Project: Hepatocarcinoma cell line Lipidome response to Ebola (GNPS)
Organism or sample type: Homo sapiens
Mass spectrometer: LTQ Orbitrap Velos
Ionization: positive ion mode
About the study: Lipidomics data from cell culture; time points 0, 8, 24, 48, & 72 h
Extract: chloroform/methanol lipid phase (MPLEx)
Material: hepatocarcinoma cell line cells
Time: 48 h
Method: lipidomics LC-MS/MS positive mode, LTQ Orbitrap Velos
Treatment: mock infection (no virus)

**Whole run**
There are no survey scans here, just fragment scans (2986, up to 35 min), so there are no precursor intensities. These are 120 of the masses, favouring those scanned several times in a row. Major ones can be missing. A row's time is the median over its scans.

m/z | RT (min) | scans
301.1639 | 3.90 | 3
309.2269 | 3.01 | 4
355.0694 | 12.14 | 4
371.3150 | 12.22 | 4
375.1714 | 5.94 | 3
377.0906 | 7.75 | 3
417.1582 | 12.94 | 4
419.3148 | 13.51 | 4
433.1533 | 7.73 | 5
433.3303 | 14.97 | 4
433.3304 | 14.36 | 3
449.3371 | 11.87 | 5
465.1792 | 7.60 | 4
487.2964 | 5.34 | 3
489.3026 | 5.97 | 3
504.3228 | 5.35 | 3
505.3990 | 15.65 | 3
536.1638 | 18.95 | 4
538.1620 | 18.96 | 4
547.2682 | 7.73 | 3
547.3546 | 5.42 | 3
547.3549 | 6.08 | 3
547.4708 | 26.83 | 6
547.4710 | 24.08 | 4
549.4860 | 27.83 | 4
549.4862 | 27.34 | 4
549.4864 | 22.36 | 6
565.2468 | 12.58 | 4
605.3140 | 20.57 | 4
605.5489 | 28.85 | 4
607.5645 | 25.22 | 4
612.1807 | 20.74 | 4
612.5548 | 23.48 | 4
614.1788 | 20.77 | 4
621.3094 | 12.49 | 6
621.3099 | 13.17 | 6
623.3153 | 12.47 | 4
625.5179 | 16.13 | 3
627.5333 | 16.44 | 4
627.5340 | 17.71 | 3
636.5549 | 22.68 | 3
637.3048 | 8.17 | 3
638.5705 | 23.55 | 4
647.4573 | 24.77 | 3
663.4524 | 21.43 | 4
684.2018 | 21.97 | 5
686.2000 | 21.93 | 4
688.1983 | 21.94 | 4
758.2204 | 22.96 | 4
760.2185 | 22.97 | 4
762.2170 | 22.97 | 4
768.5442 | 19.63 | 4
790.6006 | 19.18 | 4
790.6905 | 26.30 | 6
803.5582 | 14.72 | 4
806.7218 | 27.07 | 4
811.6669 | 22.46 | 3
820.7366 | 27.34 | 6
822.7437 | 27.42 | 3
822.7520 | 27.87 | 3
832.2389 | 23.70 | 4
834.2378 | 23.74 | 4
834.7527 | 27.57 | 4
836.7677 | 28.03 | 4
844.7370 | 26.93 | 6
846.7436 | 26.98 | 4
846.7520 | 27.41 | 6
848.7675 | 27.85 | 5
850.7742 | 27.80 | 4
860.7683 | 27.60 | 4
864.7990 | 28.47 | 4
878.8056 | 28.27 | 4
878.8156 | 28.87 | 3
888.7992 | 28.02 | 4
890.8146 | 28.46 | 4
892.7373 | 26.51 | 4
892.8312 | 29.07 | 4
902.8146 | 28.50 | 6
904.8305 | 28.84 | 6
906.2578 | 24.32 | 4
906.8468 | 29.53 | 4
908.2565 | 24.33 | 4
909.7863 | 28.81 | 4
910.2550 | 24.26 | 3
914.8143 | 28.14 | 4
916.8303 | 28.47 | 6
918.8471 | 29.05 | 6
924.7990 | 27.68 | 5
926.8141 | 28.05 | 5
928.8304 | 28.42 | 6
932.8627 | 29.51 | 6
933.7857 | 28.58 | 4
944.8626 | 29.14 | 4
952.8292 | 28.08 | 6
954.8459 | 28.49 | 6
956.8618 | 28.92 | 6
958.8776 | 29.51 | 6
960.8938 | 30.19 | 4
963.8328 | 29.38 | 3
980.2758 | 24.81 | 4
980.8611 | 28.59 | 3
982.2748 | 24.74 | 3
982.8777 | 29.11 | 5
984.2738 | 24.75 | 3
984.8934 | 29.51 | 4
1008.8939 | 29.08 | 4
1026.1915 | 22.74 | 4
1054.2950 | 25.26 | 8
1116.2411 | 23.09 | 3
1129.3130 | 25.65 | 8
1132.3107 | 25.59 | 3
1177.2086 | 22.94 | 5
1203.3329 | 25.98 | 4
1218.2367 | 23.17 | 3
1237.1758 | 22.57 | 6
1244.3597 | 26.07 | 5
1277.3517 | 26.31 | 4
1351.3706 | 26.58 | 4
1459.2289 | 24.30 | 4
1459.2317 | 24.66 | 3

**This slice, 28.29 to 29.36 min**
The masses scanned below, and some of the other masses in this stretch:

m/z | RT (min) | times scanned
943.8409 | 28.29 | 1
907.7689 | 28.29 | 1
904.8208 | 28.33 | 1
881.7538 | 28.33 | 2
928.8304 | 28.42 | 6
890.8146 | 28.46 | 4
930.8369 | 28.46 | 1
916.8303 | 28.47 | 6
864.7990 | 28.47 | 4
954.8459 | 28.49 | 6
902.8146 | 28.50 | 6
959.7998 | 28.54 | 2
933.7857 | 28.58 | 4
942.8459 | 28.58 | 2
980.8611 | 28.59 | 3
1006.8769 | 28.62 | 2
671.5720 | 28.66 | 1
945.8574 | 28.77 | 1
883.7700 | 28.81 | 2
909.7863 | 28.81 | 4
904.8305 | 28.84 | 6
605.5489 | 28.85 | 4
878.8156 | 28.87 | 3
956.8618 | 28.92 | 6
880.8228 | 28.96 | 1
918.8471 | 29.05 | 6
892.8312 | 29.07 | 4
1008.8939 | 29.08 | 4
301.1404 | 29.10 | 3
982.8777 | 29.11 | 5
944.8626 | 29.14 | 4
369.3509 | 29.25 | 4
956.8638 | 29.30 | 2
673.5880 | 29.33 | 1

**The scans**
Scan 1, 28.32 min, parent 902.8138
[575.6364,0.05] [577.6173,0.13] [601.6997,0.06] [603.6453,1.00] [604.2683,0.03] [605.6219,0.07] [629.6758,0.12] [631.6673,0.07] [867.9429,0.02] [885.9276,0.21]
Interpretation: Fragment formulas: 605.6219 C41H81O2+, 603.6453 C42H83O+. Tentative composition C57H108NO6+.

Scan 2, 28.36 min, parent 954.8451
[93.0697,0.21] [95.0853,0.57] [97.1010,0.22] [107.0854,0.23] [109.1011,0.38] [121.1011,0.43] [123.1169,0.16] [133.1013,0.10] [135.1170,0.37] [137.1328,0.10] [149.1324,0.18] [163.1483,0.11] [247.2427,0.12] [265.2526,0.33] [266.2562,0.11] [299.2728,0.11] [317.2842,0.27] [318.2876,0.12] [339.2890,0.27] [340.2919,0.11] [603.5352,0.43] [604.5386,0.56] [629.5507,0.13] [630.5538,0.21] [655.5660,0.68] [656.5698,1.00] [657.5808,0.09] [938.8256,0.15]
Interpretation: Assigned product ions: 655.5660 C43H75O4+, 603.5352 C39H71O4+, 95.0853 C7H11+. Lipid: TG 58:5 (C61H108O6, [M+NH4]+).

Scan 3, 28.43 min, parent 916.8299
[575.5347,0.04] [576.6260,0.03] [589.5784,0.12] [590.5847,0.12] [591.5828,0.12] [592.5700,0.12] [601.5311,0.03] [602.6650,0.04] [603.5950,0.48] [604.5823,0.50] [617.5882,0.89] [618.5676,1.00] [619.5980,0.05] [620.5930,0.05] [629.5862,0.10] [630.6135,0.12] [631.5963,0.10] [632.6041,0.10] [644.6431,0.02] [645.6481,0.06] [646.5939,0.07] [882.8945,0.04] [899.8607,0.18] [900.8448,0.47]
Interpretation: Peaks explained: 629.5862 C42H77O3+, 618.5676 C36H76NO6+, 617.5882 C41H77O3+. Tentative composition C58H110NO6+. Class: Glycerolipids.

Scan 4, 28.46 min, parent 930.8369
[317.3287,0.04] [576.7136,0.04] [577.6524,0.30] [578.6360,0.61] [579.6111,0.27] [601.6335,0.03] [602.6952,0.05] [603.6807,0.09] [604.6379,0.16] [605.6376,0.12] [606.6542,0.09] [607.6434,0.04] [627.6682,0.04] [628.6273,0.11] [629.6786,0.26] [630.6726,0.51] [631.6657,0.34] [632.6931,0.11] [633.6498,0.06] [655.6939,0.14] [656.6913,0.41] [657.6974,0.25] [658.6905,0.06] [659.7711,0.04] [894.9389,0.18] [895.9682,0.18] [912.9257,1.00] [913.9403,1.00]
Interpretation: Tentative composition C59H110NO6+. What was isolated is the M+2 isotope of that ion.

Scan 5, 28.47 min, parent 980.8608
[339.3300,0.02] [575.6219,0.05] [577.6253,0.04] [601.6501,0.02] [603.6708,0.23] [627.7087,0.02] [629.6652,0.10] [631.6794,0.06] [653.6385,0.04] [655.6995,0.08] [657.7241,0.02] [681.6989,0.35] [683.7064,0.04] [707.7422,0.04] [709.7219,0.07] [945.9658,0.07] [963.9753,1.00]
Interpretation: The ion is C63H114NO6+. A better scan would help confirm this. Some main peaks are unassigned, so the spectrum may be mixed.

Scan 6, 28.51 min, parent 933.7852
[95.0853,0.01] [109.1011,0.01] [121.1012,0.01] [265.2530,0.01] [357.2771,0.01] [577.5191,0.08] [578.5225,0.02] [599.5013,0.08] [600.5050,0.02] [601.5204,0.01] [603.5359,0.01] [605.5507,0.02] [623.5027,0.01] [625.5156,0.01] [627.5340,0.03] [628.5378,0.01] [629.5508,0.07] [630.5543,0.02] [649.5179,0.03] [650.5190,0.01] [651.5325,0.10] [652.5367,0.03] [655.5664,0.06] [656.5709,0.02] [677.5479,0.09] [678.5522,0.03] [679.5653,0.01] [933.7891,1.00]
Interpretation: Fragments: 677.5479 C43H74NaO4+, 655.5664 C43H75O4+, 629.5508 C41H73O4+, 577.5191 C37H69O4+. Ion C59H106NaO6+, likely [M+Na]+ of C59H106O6; structure open.

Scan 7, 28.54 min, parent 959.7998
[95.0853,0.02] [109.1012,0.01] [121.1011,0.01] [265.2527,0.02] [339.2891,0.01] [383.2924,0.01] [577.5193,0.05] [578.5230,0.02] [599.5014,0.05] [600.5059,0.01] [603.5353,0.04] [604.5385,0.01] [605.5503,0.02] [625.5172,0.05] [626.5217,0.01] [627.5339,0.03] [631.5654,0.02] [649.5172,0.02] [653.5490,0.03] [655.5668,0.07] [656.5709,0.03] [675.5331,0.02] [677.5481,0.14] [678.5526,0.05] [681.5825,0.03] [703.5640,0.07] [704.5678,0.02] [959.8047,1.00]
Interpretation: Appears at about the same time as scan 2, and together they fit one molecule, C61H108O6, as [M+NH4]+ there and [M+Na]+ here. That would make the ion C61H108NaO6+.

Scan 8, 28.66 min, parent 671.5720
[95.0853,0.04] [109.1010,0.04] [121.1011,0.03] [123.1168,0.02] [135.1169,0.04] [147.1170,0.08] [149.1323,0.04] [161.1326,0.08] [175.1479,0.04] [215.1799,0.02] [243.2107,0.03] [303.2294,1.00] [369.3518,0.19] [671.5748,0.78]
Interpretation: Assigned ions: 369.3518 C27H45+, 303.2294 C18H32NaO2+. A weak lead: CE 18:2, C45H76O2, [M+Na]+.

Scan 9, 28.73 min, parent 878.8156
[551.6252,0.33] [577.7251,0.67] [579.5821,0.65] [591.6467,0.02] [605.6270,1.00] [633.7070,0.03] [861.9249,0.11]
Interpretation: Tentative composition C55H108NO6+. A better scan would help confirm this.

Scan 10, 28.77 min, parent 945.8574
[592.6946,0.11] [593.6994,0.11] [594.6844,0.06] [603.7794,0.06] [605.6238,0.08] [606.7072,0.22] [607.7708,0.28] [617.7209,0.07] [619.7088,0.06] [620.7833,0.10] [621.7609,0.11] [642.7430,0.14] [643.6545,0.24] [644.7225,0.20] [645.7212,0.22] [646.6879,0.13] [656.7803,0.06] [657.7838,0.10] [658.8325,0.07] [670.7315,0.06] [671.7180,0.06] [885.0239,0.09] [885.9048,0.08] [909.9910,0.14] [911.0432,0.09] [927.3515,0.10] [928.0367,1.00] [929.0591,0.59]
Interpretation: Tentative composition C59H113N2O6+. This ion alone may not settle the call.

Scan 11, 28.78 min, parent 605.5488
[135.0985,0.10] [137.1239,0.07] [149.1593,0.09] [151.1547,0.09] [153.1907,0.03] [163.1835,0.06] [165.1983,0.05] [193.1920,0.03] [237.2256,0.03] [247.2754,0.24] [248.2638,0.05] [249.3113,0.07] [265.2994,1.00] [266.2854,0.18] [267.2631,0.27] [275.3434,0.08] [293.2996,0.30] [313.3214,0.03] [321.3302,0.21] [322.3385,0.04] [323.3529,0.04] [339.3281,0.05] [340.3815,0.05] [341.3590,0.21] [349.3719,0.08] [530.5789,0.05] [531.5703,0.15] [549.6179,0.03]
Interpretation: Tentative composition C39H73O4+. A better scan would help confirm this.

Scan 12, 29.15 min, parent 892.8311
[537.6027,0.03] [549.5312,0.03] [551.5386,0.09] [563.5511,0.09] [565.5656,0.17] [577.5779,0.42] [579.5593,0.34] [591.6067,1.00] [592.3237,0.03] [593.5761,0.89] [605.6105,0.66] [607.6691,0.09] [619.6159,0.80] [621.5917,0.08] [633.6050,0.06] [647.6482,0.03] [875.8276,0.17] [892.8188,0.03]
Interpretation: Tentative composition C56H110NO6+. A better scan would help confirm this.

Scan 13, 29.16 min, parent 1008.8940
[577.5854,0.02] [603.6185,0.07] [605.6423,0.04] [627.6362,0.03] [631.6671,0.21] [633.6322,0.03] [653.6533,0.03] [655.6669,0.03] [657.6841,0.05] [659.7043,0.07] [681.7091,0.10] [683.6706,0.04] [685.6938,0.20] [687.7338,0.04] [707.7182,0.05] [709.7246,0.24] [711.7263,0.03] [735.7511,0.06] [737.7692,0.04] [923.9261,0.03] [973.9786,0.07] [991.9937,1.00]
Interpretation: Assigned product ions: 709.7246 C50H93O+, 659.7043 C46H91O+. Tentative composition C65H118NO6+. Some main peaks are unassigned, so the spectrum may be mixed.

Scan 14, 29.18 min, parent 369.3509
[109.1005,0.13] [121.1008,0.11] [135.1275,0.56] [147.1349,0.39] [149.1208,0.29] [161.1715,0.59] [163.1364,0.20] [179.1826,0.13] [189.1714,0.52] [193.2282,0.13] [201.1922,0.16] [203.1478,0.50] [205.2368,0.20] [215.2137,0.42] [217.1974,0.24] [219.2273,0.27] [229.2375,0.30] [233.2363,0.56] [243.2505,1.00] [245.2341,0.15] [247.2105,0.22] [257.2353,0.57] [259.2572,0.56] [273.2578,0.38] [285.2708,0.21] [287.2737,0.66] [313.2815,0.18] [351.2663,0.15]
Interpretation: Tentative composition C27H45+. A better scan would help confirm this. Some main peaks are unassigned, so the spectrum may be mixed.

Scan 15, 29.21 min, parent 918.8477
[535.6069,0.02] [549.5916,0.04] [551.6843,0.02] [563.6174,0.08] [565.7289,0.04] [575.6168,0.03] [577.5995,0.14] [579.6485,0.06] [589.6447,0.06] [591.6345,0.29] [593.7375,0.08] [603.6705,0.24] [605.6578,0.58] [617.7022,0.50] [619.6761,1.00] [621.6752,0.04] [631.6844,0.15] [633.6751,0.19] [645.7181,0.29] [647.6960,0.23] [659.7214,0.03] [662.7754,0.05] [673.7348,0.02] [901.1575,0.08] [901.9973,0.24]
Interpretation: Assigned product ions: 619.6761 C43H87O+, 605.6578 C42H85O+. Tentative composition C58H112NO6+.

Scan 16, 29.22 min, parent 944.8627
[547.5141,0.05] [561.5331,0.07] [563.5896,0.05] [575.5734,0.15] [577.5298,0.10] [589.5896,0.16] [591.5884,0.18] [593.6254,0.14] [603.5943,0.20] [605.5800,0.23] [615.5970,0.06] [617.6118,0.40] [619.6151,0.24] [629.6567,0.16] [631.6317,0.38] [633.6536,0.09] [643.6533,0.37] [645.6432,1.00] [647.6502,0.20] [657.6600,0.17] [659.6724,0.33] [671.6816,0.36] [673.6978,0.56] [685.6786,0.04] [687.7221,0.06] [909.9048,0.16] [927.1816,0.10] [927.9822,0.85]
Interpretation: Assigned product ions: 659.6724 C45H87O2+, 633.6536 C43H85O2+, 593.6254 C40H81O2+, 589.5896 C40H77O2+. The ion is C60H114NO6+.

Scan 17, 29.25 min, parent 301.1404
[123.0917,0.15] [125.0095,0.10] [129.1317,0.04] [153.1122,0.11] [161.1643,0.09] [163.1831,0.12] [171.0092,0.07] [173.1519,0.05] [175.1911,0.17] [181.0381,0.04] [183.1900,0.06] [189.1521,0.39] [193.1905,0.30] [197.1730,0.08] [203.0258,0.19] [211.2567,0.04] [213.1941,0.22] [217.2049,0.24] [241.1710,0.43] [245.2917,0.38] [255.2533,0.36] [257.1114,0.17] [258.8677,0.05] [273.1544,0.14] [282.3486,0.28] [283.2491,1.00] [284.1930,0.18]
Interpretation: Tentative composition C16H22NaO4+. A better scan would help confirm this. Some main peaks are unassigned, so the spectrum may be mixed.

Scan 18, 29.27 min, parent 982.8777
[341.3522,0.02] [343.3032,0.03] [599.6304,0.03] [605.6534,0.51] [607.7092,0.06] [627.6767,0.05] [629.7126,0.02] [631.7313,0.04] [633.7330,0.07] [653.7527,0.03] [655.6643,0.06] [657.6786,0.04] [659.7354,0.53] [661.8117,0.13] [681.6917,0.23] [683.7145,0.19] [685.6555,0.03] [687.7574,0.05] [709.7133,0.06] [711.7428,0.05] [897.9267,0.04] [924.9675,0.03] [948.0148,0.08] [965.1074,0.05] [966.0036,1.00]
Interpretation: Tentative composition C63H116NO6+.

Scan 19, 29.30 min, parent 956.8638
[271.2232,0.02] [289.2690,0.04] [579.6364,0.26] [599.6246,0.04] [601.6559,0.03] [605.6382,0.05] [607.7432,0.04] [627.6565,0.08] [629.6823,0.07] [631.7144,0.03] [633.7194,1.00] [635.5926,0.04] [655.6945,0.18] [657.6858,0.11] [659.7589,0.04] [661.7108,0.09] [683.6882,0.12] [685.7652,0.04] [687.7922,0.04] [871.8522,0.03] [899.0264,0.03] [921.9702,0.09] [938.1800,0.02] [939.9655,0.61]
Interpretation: Tentative composition C61H114NO6+.

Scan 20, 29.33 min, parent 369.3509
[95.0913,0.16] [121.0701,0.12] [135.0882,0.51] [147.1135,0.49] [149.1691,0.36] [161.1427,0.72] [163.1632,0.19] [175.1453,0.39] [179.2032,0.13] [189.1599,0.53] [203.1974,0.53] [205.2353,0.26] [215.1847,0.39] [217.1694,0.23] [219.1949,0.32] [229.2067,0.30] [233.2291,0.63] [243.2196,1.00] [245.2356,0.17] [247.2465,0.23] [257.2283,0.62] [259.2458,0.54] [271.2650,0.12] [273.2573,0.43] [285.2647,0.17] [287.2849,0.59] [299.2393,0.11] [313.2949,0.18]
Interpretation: Tentative composition C27H45+. A better scan would help confirm this. Some main peaks are unassigned, so the spectrum may be mixed.

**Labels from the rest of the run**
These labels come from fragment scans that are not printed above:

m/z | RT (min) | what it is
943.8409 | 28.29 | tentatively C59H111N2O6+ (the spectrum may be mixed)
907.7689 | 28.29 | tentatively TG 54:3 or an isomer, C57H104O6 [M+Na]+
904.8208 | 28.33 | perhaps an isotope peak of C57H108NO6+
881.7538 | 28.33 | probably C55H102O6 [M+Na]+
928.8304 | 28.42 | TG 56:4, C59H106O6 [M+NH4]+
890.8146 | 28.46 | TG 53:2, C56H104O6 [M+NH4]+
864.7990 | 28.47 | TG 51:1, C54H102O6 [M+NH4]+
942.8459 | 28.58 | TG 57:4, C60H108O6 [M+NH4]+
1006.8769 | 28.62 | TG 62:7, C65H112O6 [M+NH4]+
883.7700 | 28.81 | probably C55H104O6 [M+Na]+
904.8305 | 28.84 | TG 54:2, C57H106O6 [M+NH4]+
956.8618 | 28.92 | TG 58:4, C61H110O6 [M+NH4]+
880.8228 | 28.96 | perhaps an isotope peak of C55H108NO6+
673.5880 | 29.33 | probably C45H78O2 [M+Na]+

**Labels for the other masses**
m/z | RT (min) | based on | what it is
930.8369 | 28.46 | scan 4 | perhaps an isotope peak of C59H110NO6+
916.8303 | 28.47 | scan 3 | tentatively C58H110NO6+
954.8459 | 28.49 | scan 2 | TG 58:5, C61H108O6 [M+NH4]+
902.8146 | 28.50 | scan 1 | tentatively C57H108NO6+
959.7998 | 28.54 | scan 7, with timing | probably [M+Na]+ of the molecule that gives 954.8459 (TG 58:5)
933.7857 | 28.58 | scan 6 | probably C59H106O6 [M+Na]+
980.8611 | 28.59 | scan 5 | probably C63H114NO6+ (the spectrum may be mixed)
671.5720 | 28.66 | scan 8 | tentatively CE 18:2, C45H76O2 [M+Na]+
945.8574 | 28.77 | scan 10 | tentatively C59H113N2O6+
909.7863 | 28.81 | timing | probably [M+Na]+ of the molecule that gives 904.8305 (TG 54:2)
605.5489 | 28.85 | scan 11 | tentatively C39H73O4+
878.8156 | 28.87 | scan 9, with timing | probably [M+NH4]+ of the molecule that gives 883.7700 (C55H104O6)
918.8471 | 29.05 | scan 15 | tentatively C58H112NO6+
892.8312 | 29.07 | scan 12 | tentatively C56H110NO6+
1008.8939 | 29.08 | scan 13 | tentatively C65H118NO6+ (the spectrum may be mixed)
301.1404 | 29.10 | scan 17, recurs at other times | tentatively C16H22NaO4+ (the spectrum may be mixed) (perhaps background, or a peak's tail)
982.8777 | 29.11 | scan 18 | tentatively C63H116NO6+
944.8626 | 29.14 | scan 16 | probably C60H114NO6+
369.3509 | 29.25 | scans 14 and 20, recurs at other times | tentatively C27H45+ (the spectrum may be mixed) (perhaps background, or a peak's tail)
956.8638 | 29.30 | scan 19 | tentatively C61H114NO6+

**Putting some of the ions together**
- At 28.49 min, 2 masses probably come from one molecule, TG 58:5 (C61H108O6): 954.8459 [M+NH4]+ and 959.7998 [M+Na]+.
- At 28.81 min, 2 masses probably come from one molecule, C55H104O6: 883.7700 [M+Na]+ and 878.8156 [M+NH4]+.
- At 28.84 min, 2 masses probably come from one molecule, TG 54:2 (C57H106O6): 904.8305 [M+NH4]+ and 909.7863 [M+Na]+.